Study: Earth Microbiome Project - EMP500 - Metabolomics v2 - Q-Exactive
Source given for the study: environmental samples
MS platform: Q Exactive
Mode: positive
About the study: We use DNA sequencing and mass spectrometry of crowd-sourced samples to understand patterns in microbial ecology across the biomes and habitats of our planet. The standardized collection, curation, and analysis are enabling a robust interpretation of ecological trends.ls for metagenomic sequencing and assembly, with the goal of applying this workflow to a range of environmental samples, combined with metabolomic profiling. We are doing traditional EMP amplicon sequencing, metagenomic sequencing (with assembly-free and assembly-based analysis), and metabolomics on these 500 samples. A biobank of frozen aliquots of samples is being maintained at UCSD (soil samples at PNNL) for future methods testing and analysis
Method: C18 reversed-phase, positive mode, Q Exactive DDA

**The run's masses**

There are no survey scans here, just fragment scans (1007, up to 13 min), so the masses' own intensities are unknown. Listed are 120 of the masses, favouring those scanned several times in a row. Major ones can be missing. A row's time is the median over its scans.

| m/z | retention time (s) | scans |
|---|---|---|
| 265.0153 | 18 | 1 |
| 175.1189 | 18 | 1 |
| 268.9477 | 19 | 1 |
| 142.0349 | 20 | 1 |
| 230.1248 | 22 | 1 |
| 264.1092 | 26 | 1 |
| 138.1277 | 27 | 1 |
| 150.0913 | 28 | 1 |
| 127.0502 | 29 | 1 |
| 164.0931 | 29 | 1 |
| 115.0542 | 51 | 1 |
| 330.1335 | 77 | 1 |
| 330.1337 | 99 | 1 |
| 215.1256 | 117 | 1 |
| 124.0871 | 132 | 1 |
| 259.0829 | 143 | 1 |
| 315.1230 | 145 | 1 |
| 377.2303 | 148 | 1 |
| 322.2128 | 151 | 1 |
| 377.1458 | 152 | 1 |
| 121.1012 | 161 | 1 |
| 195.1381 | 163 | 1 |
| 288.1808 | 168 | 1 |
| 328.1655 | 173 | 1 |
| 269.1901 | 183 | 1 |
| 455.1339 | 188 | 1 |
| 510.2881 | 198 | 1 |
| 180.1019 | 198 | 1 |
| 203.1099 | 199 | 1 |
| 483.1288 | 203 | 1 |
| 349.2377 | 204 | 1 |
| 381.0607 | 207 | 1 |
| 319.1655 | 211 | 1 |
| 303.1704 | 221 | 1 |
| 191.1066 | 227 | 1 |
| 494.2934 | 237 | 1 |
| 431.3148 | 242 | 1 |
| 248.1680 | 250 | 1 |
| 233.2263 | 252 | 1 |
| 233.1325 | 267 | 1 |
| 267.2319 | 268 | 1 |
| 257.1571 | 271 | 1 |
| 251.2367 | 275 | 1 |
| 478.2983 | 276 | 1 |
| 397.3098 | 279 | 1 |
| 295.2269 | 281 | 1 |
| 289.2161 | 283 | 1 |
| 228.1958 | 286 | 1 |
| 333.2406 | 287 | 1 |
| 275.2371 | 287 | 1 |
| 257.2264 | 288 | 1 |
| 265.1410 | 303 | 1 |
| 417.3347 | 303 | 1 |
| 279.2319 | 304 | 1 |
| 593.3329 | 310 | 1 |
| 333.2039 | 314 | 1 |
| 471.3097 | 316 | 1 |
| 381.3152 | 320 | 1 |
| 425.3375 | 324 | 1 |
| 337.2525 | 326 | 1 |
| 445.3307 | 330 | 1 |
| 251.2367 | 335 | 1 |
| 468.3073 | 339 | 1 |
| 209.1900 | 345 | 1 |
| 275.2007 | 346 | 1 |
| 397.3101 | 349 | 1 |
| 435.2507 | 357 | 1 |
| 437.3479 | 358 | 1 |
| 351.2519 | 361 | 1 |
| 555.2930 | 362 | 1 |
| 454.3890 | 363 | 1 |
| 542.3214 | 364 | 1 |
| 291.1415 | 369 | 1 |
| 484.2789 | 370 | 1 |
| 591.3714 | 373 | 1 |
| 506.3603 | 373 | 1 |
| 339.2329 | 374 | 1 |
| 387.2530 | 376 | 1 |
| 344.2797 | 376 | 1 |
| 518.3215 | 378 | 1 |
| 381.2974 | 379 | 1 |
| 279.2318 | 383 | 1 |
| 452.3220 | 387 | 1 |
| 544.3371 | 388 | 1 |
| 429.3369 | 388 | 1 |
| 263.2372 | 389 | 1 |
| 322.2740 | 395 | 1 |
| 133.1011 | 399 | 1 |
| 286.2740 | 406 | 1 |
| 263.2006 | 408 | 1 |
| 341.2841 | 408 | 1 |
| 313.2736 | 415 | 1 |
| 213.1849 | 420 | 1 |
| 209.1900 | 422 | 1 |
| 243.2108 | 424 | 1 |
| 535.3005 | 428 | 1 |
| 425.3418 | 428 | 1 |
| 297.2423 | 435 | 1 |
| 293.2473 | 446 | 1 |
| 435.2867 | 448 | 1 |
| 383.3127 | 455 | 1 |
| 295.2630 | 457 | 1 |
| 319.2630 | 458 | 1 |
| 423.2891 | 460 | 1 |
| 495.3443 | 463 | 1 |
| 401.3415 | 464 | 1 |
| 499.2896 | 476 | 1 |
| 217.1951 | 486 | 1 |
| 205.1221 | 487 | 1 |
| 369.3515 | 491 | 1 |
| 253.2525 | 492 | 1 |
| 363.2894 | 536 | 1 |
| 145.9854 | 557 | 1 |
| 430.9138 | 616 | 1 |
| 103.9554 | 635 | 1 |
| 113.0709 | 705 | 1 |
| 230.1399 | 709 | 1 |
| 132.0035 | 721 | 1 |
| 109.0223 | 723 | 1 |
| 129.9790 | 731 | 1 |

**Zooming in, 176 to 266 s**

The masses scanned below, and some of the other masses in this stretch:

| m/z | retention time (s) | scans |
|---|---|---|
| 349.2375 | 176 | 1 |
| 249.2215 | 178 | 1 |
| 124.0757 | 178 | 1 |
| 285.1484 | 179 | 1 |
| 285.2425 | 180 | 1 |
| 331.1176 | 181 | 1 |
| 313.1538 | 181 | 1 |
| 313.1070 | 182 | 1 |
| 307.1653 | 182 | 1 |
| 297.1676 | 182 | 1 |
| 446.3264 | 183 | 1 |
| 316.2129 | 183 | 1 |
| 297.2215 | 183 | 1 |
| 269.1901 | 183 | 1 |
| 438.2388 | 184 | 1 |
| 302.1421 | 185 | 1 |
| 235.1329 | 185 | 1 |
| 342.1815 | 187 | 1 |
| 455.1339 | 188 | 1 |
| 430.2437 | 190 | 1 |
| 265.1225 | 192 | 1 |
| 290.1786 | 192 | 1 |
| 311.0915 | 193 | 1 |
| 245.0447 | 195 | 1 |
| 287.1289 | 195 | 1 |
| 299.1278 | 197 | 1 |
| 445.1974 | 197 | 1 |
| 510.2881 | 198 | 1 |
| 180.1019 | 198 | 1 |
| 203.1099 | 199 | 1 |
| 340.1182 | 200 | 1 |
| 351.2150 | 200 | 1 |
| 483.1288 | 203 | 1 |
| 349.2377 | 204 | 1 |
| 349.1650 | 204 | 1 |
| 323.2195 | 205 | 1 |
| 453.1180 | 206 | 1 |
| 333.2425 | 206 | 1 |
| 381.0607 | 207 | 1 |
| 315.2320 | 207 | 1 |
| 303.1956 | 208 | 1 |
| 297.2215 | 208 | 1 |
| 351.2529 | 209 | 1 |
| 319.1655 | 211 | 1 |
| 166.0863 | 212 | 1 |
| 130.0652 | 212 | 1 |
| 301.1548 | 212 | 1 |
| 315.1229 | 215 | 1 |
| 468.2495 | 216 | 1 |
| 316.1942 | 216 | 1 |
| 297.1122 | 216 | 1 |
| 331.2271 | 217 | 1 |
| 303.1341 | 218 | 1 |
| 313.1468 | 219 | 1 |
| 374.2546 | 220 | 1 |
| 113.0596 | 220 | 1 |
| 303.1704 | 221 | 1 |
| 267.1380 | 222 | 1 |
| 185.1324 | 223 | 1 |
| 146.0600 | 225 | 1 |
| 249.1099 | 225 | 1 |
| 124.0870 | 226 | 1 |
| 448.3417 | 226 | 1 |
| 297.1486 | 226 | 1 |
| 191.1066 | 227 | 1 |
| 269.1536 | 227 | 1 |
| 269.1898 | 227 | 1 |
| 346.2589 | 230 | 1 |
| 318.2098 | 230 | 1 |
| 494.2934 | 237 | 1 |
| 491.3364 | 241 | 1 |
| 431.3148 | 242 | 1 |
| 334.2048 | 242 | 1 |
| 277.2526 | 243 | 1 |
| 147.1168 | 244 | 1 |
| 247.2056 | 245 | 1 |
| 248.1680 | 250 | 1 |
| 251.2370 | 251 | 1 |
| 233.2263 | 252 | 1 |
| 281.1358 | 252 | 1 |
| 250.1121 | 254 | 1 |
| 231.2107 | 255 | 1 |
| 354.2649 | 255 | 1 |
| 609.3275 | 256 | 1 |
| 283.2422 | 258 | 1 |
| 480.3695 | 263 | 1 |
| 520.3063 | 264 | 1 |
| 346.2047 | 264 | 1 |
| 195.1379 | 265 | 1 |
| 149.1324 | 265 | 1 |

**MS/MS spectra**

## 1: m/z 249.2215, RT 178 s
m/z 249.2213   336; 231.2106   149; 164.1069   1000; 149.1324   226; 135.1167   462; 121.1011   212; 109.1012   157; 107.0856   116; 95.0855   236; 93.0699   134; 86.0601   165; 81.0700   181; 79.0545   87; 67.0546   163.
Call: Ion formula C17H29O+; adduct and structure open.
Peak formulas, by exact mass:
- m/z 67.0546 C5H7+
- m/z 79.0545 C6H7+
- m/z 81.0700 C6H9+
- m/z 93.0699 C7H9+
- m/z 95.0855 C7H11+
- m/z 107.0856 C8H11+
- m/z 109.1012 C8H13+
- m/z 135.1167 C10H15+
- m/z 149.1324 C11H17+
- m/z 231.2106 C17H27+
- m/z 249.2213 precursor

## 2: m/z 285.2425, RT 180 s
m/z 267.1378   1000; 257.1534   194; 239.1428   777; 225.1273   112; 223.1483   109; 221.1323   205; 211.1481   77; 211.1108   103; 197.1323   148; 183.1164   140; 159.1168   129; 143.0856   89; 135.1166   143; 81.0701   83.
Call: Best ion formula, uncertain: C17H33O3+. This ion alone may not settle the call. Much of the strong signal is not assigned to this ion.

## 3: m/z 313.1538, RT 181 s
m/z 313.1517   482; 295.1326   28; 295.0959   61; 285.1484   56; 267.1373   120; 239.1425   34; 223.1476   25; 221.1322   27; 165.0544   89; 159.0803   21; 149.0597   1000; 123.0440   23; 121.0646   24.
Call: Best ion formula, uncertain: C16H22N2NaO3+.
Peak formulas, by exact mass:
- m/z 149.0597 C9H9O2+
- m/z 165.0544 C9H9O3+
- m/z 313.1517 precursor

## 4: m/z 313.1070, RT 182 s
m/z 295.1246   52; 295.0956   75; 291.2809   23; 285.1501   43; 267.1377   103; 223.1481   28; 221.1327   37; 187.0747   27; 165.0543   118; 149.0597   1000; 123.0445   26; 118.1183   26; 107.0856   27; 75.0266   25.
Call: Likely formula C18H16O5 ([M+H]+, ion C18H17O5+).
Peak formulas, by exact mass:
- m/z 149.0597 C9H9O2+
- m/z 165.0543 C9H9O3+
- m/z 295.0956 C18H15O4+

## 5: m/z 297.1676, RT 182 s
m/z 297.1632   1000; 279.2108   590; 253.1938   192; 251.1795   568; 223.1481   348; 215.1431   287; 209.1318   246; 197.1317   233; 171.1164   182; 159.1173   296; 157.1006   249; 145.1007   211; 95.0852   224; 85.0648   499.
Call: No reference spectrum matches. Formula: undetermined. By mass alone: 171.1164 C13H15+, 95.0852 C7H11+, 85.0648 C5H9O+.

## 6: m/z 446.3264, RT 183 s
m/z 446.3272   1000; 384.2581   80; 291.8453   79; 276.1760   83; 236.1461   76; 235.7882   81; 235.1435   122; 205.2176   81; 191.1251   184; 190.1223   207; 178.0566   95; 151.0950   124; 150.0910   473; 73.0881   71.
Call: Best ion formula, uncertain: C27H44NO4+. This ion alone may not settle the call.

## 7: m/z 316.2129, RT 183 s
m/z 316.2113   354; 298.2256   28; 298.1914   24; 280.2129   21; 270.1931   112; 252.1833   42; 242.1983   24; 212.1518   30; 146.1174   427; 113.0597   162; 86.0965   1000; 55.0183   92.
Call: Likely formula C16H29NO5 ([M+H]+, ion C16H30NO5+). A better scan would help confirm this.
Chance of each structure for C16H29NO5 [M+H]+:
- 8% CC(C)CC(NC(=O)CCCCCCCCC(=O)O)C(=O)O (in silico)
- 4% CCC(C)C(NC(=O)CCCCCCCCC(=O)O)C(=O)O (in silico)
- 88% something else
Peak formulas, by exact mass:
- m/z 55.0183 C3H3O+
- m/z 86.0965 C5H12N+
- m/z 113.0597 C6H9O2+
- m/z 146.1174 C7H16NO2+
- m/z 316.2113 precursor

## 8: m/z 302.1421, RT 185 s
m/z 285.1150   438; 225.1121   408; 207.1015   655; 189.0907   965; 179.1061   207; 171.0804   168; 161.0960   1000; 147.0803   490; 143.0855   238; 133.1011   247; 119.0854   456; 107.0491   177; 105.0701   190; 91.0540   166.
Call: Likely formula C14H20O4S ([M+NH4]+, ion C14H24NO4S+).
Peak formulas, by exact mass:
- m/z 91.0540 C7H7+
- m/z 105.0701 C8H9+
- m/z 107.0491 C7H7O+
- m/z 119.0854 C9H11+
- m/z 133.1011 C10H13+
- m/z 143.0855 C11H11+
- m/z 147.0803 C10H11O+
- m/z 161.0960 C11H13O+
- m/z 171.0804 C12H11O+
- m/z 179.1061 C11H15O2+
- m/z 189.0907 C12H13O2+
- m/z 207.1015 C12H15O3+
- m/z 225.1121 C12H17O4+
- m/z 285.1150 C14H21O4S+

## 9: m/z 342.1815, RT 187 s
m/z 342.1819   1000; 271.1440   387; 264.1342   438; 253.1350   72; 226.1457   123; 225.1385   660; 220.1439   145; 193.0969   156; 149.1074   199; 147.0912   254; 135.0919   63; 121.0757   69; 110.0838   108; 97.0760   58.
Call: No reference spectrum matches. Tentative formulas, best first: C19H24N3O3+, score 0.59. If right, neutral C19H23N3O3, [M+H]+. If C19H24N3O3+: assigned product ions: 271.1440 C16H19N2O2+, 264.1342 C13H18N3O3+, 225.1385 C15H17N2+, 220.1439 C12H18N3O+, 193.0969 C10H13N2O2+, 149.1074 C9H13N2+, 147.0912 C9H11N2+, 135.0919 C8H11N2+, 121.0757 C7H9N2+, 97.0760 C5H9N2+. Neutral losses: C6H6 to 264.1342.

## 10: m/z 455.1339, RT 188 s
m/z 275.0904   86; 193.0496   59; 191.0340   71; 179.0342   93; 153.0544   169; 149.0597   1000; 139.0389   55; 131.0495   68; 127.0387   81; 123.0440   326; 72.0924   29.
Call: Best ion formula, uncertain: C24H23O9+.
Peak formulas, by exact mass:
- m/z 123.0440 C7H7O2+
- m/z 127.0387 C6H7O3+
- m/z 131.0495 C9H7O+
- m/z 139.0389 C7H7O3+
- m/z 149.0597 C9H9O2+
- m/z 153.0544 C8H9O3+
- m/z 179.0342 C9H7O4+
- m/z 191.0340 C10H7O4+
- m/z 193.0496 C10H9O4+

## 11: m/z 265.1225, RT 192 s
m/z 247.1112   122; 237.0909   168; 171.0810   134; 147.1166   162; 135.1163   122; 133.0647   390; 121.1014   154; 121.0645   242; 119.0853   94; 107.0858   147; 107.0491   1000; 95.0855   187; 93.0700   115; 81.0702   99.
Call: Ion formula C18H17O2+; adduct and structure open.
Peak formulas, by exact mass:
- m/z 81.0702 C6H9+
- m/z 93.0700 C7H9+
- m/z 95.0855 C7H11+
- m/z 107.0491 C7H7O+
- m/z 107.0858 C8H11+
- m/z 119.0853 C9H11+
- m/z 121.0645 C8H9O+
- m/z 133.0647 C9H9O+
- m/z 171.0810 C12H11O+
- m/z 237.0909 C16H13O2+
- m/z 247.1112 C18H15O+

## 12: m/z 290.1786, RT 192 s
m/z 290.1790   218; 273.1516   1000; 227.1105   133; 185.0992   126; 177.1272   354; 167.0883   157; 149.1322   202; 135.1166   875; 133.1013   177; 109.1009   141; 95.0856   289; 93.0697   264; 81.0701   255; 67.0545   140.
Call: Likely formula C14H24O3S ([M+NH4]+, ion C14H28NO3S+).
Peak formulas, by exact mass:
- m/z 67.0545 C5H7+
- m/z 81.0701 C6H9+
- m/z 93.0697 C7H9+
- m/z 95.0856 C7H11+
- m/z 109.1009 C8H13+
- m/z 133.1013 C10H13+
- m/z 135.1166 C10H15+
- m/z 149.1322 C11H17+
- m/z 177.1272 C12H17O+
- m/z 185.0992 C10H17OS+
- m/z 227.1105 C12H19O2S+
- m/z 273.1516 C14H25O3S+
- m/z 290.1790 precursor

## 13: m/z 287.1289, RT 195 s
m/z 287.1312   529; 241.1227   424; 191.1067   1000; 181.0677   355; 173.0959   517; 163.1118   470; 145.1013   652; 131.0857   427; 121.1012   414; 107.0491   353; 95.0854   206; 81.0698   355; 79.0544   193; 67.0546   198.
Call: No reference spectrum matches. Formula: undetermined. Neutral losses: CH2O2 to 241.1227. By mass alone: 163.1118 C11H15O+, 145.1013 C11H13+, 131.0857 C10H11+, 107.0491 C7H7O+, 95.0854 C7H11+, 81.0698 C6H9+, 79.0544 C6H7+, 67.0546 C5H7+.

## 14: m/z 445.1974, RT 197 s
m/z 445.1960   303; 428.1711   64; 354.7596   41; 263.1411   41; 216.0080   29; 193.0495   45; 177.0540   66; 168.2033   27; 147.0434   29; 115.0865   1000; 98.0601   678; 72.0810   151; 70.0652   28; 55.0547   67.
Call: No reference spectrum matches. Formula: undetermined. By mass alone: 115.0865 C5H11N2O+, 98.0601 C5H8NO+, 72.0810 C4H10N+, 55.0547 C4H7+.

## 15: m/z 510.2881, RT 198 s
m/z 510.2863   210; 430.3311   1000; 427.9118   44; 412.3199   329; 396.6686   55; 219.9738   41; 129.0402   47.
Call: Best ion formula, uncertain: C27H44NO6S+. Likely class: Steroids and steroid derivatives.
Peak formulas, by exact mass:
- m/z 412.3199 C27H42NO2+
- m/z 430.3311 C27H44NO3+
- m/z 510.2863 precursor

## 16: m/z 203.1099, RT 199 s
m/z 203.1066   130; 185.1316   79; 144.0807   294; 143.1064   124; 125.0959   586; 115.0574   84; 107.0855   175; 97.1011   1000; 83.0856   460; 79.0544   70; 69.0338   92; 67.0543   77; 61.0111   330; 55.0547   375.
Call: Ion formula C10H19O2S+; adduct and structure open.
Peak formulas, by exact mass:
- m/z 55.0547 C4H7+
- m/z 61.0111 C2H5S+
- m/z 67.0543 C5H7+
- m/z 69.0338 C4H5O+
- m/z 79.0544 C6H7+
- m/z 83.0856 C6H11+
- m/z 97.1011 C7H13+
- m/z 107.0855 C8H11+
- m/z 115.0574 C6H11S+
- m/z 125.0959 C8H13O+
- m/z 143.1064 C8H15O2+

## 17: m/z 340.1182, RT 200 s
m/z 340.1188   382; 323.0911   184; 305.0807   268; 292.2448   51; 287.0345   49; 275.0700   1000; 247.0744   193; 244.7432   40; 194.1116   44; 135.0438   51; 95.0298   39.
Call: Ion formula C19H18NO5+; adduct and structure open.
Peak formulas, by exact mass:
- m/z 135.0438 C8H7O2+
- m/z 247.0744 C17H11O2+
- m/z 275.0700 C18H11O3+
- m/z 305.0807 C19H13O4+
- m/z 323.0911 C19H15O5+
- m/z 340.1188 precursor

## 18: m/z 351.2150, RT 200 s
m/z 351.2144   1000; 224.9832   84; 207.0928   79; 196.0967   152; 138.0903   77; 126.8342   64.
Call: Ion formula C18H32NaO5+; adduct and structure open. A better scan would help confirm this.

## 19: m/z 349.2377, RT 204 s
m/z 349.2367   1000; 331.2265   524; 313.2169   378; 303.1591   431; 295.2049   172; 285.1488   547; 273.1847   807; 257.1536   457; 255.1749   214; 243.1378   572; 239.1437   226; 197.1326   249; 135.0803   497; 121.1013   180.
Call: Best ion formula, uncertain: C21H33O4+. A better scan would help confirm this.
Chance of each structure for C21H32O4 [M+H]+:
- 15% CC(O)C1CCC2C3=CC(=O)C4CC(O)C(O)CC4(C)C3CCC21C
- 6% CC(=O)C1(O)CCC2C3CCC4CC(O)CCC4(C)C3C(=O)CC21C
- 3% Alfadolone, CC12CC(=O)C3C(CCC4CC(O)CCC43C)C1CCC2C(=O)CO
- 76% something else
Peak formulas, by exact mass:
- m/z 135.0803 C9H11O+
- m/z 255.1749 C18H23O+
- m/z 273.1847 C18H25O2+
- m/z 295.2049 C21H27O+
- m/z 313.2169 C21H29O2+
- m/z 331.2265 C21H31O3+
- m/z 349.2367 precursor

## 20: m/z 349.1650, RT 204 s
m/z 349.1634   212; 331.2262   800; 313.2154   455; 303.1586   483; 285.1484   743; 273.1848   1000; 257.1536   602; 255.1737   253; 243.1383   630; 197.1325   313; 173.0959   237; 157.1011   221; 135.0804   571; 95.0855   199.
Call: Best ion formula, uncertain: C19H25O6+.
Peak formulas, by exact mass:
- m/z 95.0855 C7H11+
- m/z 135.0804 C9H11O+
- m/z 157.1011 C12H13+
- m/z 173.0959 C12H13O+
- m/z 197.1325 C15H17+
- m/z 243.1383 C16H19O2+
- m/z 257.1536 C17H21O2+
- m/z 285.1484 C18H21O3+
- m/z 303.1586 C18H23O4+
- m/z 349.1634 precursor

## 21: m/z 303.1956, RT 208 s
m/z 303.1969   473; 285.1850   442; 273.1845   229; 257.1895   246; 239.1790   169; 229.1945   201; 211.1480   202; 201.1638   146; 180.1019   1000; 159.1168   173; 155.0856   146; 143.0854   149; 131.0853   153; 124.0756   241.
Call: Ion formula C19H27O3+; adduct and structure open.
Peak formulas, by exact mass:
- m/z 131.0853 C10H11+
- m/z 143.0854 C11H11+
- m/z 155.0856 C12H11+
- m/z 159.1168 C12H15+
- m/z 201.1638 C15H21+
- m/z 211.1480 C16H19+
- m/z 229.1945 C17H25+
- m/z 239.1790 C18H23+
- m/z 257.1895 C18H25O+
- m/z 273.1845 C18H25O2+
- m/z 285.1850 C19H25O2+
- m/z 303.1969 precursor

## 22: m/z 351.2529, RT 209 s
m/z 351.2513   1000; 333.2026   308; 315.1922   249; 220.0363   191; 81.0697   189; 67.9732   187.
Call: Best ion formula, uncertain: C21H35O4+.

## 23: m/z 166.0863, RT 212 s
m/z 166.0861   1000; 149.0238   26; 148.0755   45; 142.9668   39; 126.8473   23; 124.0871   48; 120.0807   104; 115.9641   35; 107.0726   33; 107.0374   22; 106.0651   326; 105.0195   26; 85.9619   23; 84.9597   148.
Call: Likely formula C9H11NO2 ([M+H]+, ion C9H12NO2+).
Chance of each structure for C9H11NO2 [M+H]+:
- 42% 3-(4-Aminophenyl)propionic acid, Nc1ccc(CCC(=O)O)cc1
- 3% 3-(3-aminophenyl)propanoic acid, Nc1cccc(CCC(=O)O)c1
- 55% something else
Peak formulas, by exact mass:
- m/z 106.0651 C7H8N+
- m/z 107.0726 C7H9N+•
- m/z 120.0807 C8H10N+
- m/z 148.0755 C9H10NO+
- m/z 166.0861 precursor

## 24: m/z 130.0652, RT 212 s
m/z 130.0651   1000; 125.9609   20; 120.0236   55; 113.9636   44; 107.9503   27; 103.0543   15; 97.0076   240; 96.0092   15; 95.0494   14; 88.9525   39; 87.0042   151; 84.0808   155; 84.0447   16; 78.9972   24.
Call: Best ion formula, uncertain: C9H8N+.

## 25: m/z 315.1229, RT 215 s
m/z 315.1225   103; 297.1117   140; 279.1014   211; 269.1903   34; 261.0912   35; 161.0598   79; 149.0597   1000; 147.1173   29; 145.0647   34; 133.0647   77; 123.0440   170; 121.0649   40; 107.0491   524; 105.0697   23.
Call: Likely formula C18H18O5 ([M+H]+, ion C18H19O5+). Likely class: Furanoid lignans.
Chance of each structure for C18H18O5 [M+H]+:
- 23% 4-Hydroxyenterolactone, O=C1OCC(Cc2cccc(O)c2)C1Cc1ccc(O)c(O)c1
- 20% 4'-Hydroxyenterolactone, O=C1OCC(Cc2ccc(O)c(O)c2)C1Cc1cccc(O)c1
- 6% 5-Hydroxyenterolactone, O=C1OCC(Cc2cccc(O)c2)C1Cc1cc(O)cc(O)c1
- 5% 2'-Hydroxyenterolactone, O=C1OCC(Cc2cccc(O)c2O)C1Cc1cccc(O)c1
- 46% something else
Peak formulas, by exact mass:
- m/z 107.0491 C7H7O+
- m/z 121.0649 C8H9O+
- m/z 123.0440 C7H7O2+
- m/z 133.0647 C9H9O+
- m/z 149.0597 C9H9O2+
- m/z 161.0598 C10H9O2+
- m/z 279.1014 C18H15O3+
- m/z 297.1117 C18H17O4+
- m/z 315.1225 precursor

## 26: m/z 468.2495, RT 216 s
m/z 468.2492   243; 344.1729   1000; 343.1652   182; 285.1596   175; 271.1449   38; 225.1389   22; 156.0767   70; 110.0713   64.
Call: Best ion formula, uncertain: C26H34N3O5+. This ion alone may not settle the call.
Peak formulas, by exact mass:
- m/z 110.0713 C5H8N3+
- m/z 156.0767 C6H10N3O2+
- m/z 285.1596 C17H21N2O2+
- m/z 343.1652 C19H23N2O4+
- m/z 344.1729 C19H24N2O4+•
- m/z 468.2492 precursor

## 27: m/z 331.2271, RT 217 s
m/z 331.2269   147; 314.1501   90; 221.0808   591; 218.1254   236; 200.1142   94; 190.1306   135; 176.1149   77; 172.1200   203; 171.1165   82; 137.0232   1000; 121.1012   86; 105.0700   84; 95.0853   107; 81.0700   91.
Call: Best ion formula, uncertain: C21H31O3+.

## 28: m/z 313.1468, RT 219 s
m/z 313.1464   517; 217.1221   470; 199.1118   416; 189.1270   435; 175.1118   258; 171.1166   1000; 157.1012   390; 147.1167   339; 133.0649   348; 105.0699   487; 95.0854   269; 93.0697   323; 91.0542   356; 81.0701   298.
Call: Best ion formula, uncertain: C16H25O4S+. This ion alone may not settle the call.
Peak formulas, by exact mass:
- m/z 81.0701 C6H9+
- m/z 91.0542 C7H7+
- m/z 93.0697 C7H9+
- m/z 95.0854 C7H11+
- m/z 105.0699 C8H9+
- m/z 133.0649 C9H9O+
- m/z 147.1167 C11H15+
- m/z 157.1012 C12H13+
- m/z 171.1166 C13H15+
- m/z 175.1118 C12H15O+
- m/z 189.1270 C13H17O+
- m/z 199.1118 C14H15O+
- m/z 217.1221 C14H17O2+
- m/z 313.1464 precursor

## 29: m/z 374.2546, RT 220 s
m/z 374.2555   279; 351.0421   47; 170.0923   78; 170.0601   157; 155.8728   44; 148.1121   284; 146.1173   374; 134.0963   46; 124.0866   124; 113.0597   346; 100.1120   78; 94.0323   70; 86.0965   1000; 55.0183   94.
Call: Likely formula C19H35NO6 ([M+H]+, ion C19H36NO6+). A better scan would help confirm this.
Peak formulas, by exact mass:
- m/z 55.0183 C3H3O+
- m/z 86.0965 C5H12N+
- m/z 100.1120 C6H14N+
- m/z 113.0597 C6H9O2+
- m/z 134.0963 C9H12N+
- m/z 146.1173 C7H16NO2+
- m/z 148.1121 C10H14N+
- m/z 170.0601 C11H8NO+
- m/z 374.2555 precursor

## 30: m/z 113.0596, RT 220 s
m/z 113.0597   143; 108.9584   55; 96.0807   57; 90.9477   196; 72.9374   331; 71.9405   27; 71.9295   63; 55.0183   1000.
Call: Ion formula C6H9O2+; adduct and structure open. A better scan would help confirm this.
Chance of each structure for C6H10O3 [M+H-H2O]+:
- 8% 2-hydroxypropyl prop-2-enoate, C=CC(=O)OCC(C)O
- 3% 3-hydroxypropyl prop-2-enoate, C=CC(=O)OCCCO
- 89% something else
Peak formulas, by exact mass:
- m/z 55.0183 C3H3O+
- m/z 113.0597 precursor

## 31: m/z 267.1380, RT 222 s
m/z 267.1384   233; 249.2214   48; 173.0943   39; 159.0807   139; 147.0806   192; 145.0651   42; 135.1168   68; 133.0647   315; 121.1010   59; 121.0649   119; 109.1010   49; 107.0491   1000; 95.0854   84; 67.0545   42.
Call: Likely formula C18H18O2 ([M+H]+, ion C18H19O2+).
Chance of each structure for C18H18O2 [M+H]+:
- 8% 4b,5,6,10b,11,12-hexahydrochrysene-2,8-diol, Oc1ccc2c(c1)CCC1c3ccc(O)cc3CCC21
- 5% Oc1ccc2c(c1)CCC1(C2)Cc2ccc(O)cc2C1
- 4% Oc1ccc2c(c1)CC1(CC2)Cc2ccc(O)cc2C1
- 83% something else
Peak formulas, by exact mass:
- m/z 67.0545 C5H7+
- m/z 95.0854 C7H11+
- m/z 107.0491 C7H7O+
- m/z 109.1010 C8H13+
- m/z 121.0649 C8H9O+
- m/z 133.0647 C9H9O+
- m/z 135.1168 C10H15+
- m/z 145.0651 C10H9O+
- m/z 147.0806 C10H11O+
- m/z 159.0807 C11H11O+
- m/z 267.1384 precursor

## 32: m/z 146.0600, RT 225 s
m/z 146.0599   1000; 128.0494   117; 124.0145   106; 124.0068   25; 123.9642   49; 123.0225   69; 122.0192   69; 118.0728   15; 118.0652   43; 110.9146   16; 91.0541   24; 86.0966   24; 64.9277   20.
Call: Ion formula C9H8NO+; adduct and structure open.

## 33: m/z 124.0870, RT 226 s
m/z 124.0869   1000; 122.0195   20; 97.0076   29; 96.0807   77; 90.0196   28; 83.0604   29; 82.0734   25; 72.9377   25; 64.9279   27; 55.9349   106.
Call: Ion formula C6H10N3+; adduct and structure open. A better scan would help confirm this.

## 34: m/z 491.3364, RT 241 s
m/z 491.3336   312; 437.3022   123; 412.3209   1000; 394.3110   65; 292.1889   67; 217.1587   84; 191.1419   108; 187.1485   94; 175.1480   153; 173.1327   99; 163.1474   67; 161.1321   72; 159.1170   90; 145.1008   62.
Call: Ion formula C29H47O6+; adduct and structure open. A better scan would help confirm this.

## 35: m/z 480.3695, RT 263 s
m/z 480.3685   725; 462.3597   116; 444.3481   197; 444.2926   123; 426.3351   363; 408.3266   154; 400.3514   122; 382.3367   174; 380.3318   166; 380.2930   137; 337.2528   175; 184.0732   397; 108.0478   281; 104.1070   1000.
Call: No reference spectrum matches. Formula: undetermined. Neutral losses: H2O to 462.3597, 2 H2O to 444.3481. By mass alone: 104.1070 C5H14NO+. Often a marker: 104.1070 (choline); isomers are possible.

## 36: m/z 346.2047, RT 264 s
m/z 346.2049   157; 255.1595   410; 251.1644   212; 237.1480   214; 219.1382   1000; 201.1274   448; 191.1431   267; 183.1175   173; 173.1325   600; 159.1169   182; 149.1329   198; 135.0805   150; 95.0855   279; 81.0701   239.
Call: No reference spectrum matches. Tentative formulas, best first: C17H32NO4S+, score 0.89. If C17H32NO4S+: fragments: 255.1595 C14H23O4+, 251.1644 C15H23O3+, 237.1480 C14H21O3+, 219.1382 C14H19O2+, 201.1274 C14H17O+, 191.1431 C13H19O+, 183.1175 C14H15+, 173.1325 C13H17+, 159.1169 C12H15+, 149.1329 C11H17+, 135.0805 C9H11O+, 95.0855 C7H11+, 81.0701 C6H9+.

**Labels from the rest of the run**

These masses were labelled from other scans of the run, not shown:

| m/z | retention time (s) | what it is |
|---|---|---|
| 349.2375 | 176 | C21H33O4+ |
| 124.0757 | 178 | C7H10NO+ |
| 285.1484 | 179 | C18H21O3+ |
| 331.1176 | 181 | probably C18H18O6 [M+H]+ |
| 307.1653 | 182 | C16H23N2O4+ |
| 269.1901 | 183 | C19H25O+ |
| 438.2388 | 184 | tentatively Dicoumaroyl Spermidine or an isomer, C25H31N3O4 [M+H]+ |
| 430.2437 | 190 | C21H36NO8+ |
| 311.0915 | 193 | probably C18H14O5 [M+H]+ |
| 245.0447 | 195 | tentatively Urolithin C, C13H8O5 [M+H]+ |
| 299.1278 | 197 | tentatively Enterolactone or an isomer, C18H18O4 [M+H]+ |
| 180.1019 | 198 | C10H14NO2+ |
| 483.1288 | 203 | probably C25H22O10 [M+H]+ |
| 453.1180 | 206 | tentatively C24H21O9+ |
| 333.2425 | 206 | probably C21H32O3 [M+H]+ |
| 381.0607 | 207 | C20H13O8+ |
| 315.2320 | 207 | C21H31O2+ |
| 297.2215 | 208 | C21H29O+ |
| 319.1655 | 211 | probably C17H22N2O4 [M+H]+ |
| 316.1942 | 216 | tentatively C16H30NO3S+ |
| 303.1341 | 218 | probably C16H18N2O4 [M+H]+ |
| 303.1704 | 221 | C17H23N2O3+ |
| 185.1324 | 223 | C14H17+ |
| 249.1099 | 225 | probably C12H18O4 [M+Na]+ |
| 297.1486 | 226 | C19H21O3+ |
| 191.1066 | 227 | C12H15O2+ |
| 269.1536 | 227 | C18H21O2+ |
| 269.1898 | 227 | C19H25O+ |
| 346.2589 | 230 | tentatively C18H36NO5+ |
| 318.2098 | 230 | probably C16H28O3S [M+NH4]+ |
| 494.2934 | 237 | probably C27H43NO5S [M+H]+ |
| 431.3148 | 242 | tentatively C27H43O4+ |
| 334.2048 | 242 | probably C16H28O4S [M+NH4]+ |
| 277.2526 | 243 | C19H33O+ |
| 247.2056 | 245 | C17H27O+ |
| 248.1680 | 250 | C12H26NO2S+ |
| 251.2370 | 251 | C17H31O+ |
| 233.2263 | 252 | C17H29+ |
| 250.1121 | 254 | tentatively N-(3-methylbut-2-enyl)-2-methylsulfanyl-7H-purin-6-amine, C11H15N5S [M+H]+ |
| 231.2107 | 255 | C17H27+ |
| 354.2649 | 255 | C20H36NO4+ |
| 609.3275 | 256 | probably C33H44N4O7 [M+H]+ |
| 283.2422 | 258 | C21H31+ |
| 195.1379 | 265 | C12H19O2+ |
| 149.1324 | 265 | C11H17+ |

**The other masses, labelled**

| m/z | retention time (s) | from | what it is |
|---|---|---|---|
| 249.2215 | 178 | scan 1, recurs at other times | C17H29O+ (perhaps background, or a peak's tail) |
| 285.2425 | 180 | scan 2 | tentatively C17H33O3+ (the spectrum may be mixed) |
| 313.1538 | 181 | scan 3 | tentatively C16H22N2NaO3+ |
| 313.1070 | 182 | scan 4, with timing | probably [M+H-H2O]+ of the molecule that gives 331.1176 (C18H18O6) |
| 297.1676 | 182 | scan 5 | unassigned |
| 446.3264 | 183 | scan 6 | tentatively C27H44NO4+ |
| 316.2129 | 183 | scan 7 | probably C16H29NO5 [M+H]+ |
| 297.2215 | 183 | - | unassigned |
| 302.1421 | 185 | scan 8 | probably C14H20O4S [M+NH4]+ |
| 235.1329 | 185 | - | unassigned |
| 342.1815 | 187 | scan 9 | unassigned |
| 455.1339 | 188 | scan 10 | tentatively C24H23O9+ |
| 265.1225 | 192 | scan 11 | C18H17O2+ |
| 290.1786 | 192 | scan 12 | probably C14H24O3S [M+NH4]+ |
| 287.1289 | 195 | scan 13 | unassigned |
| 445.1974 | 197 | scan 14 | unassigned |
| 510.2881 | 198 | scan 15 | tentatively C27H44NO6S+ |
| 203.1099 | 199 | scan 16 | C10H19O2S+ |
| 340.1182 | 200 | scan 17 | C19H18NO5+ |
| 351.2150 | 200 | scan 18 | probably C18H32NaO5+ |
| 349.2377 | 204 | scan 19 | tentatively C21H33O4+ |
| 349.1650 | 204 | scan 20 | tentatively C19H25O6+ |
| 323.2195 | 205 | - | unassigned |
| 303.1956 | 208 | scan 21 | C19H27O3+ |
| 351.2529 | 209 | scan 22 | tentatively C21H35O4+ |
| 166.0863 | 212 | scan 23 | probably C9H11NO2 [M+H]+ |
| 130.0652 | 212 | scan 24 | tentatively C9H8N+ |
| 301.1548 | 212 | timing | probably [M+H-H2O]+ of the molecule that gives 319.1655 (C17H22N2O4) |
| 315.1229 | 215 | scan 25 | probably C18H18O5 [M+H]+ |
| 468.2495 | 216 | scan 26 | tentatively C26H34N3O5+ |
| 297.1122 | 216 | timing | probably [M+H-H2O]+ of the molecule that gives 315.1229 (C18H18O5) |
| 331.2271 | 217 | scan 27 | tentatively C21H31O3+ |
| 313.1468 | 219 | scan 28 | tentatively C16H25O4S+ |
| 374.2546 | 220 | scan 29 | probably C19H35NO6 [M+H]+ |
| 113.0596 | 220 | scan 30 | probably C6H9O2+ |
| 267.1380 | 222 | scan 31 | probably C18H18O2 [M+H]+ |
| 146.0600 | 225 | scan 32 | probably C9H8NO+ |
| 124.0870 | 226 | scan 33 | probably C6H10N3+ |
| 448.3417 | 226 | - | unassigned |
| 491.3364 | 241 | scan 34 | probably C29H47O6+ |
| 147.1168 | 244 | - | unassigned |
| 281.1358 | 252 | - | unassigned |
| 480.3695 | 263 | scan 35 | unassigned |
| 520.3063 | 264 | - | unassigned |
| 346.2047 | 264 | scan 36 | unassigned |

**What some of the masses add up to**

- At 181 s, 2 masses probably come from one molecule, C18H18O6: 331.1176 [M+H]+ and 313.1070 [M+H-H2O]+.
- At 211 s, 2 masses probably come from one molecule, C17H22N2O4: 319.1655 [M+H]+ and 301.1548 [M+H-H2O]+.
- At 215 s, 2 masses probably come from one molecule, C18H18O5: 315.1229 [M+H]+ and 297.1122 [M+H-H2O]+.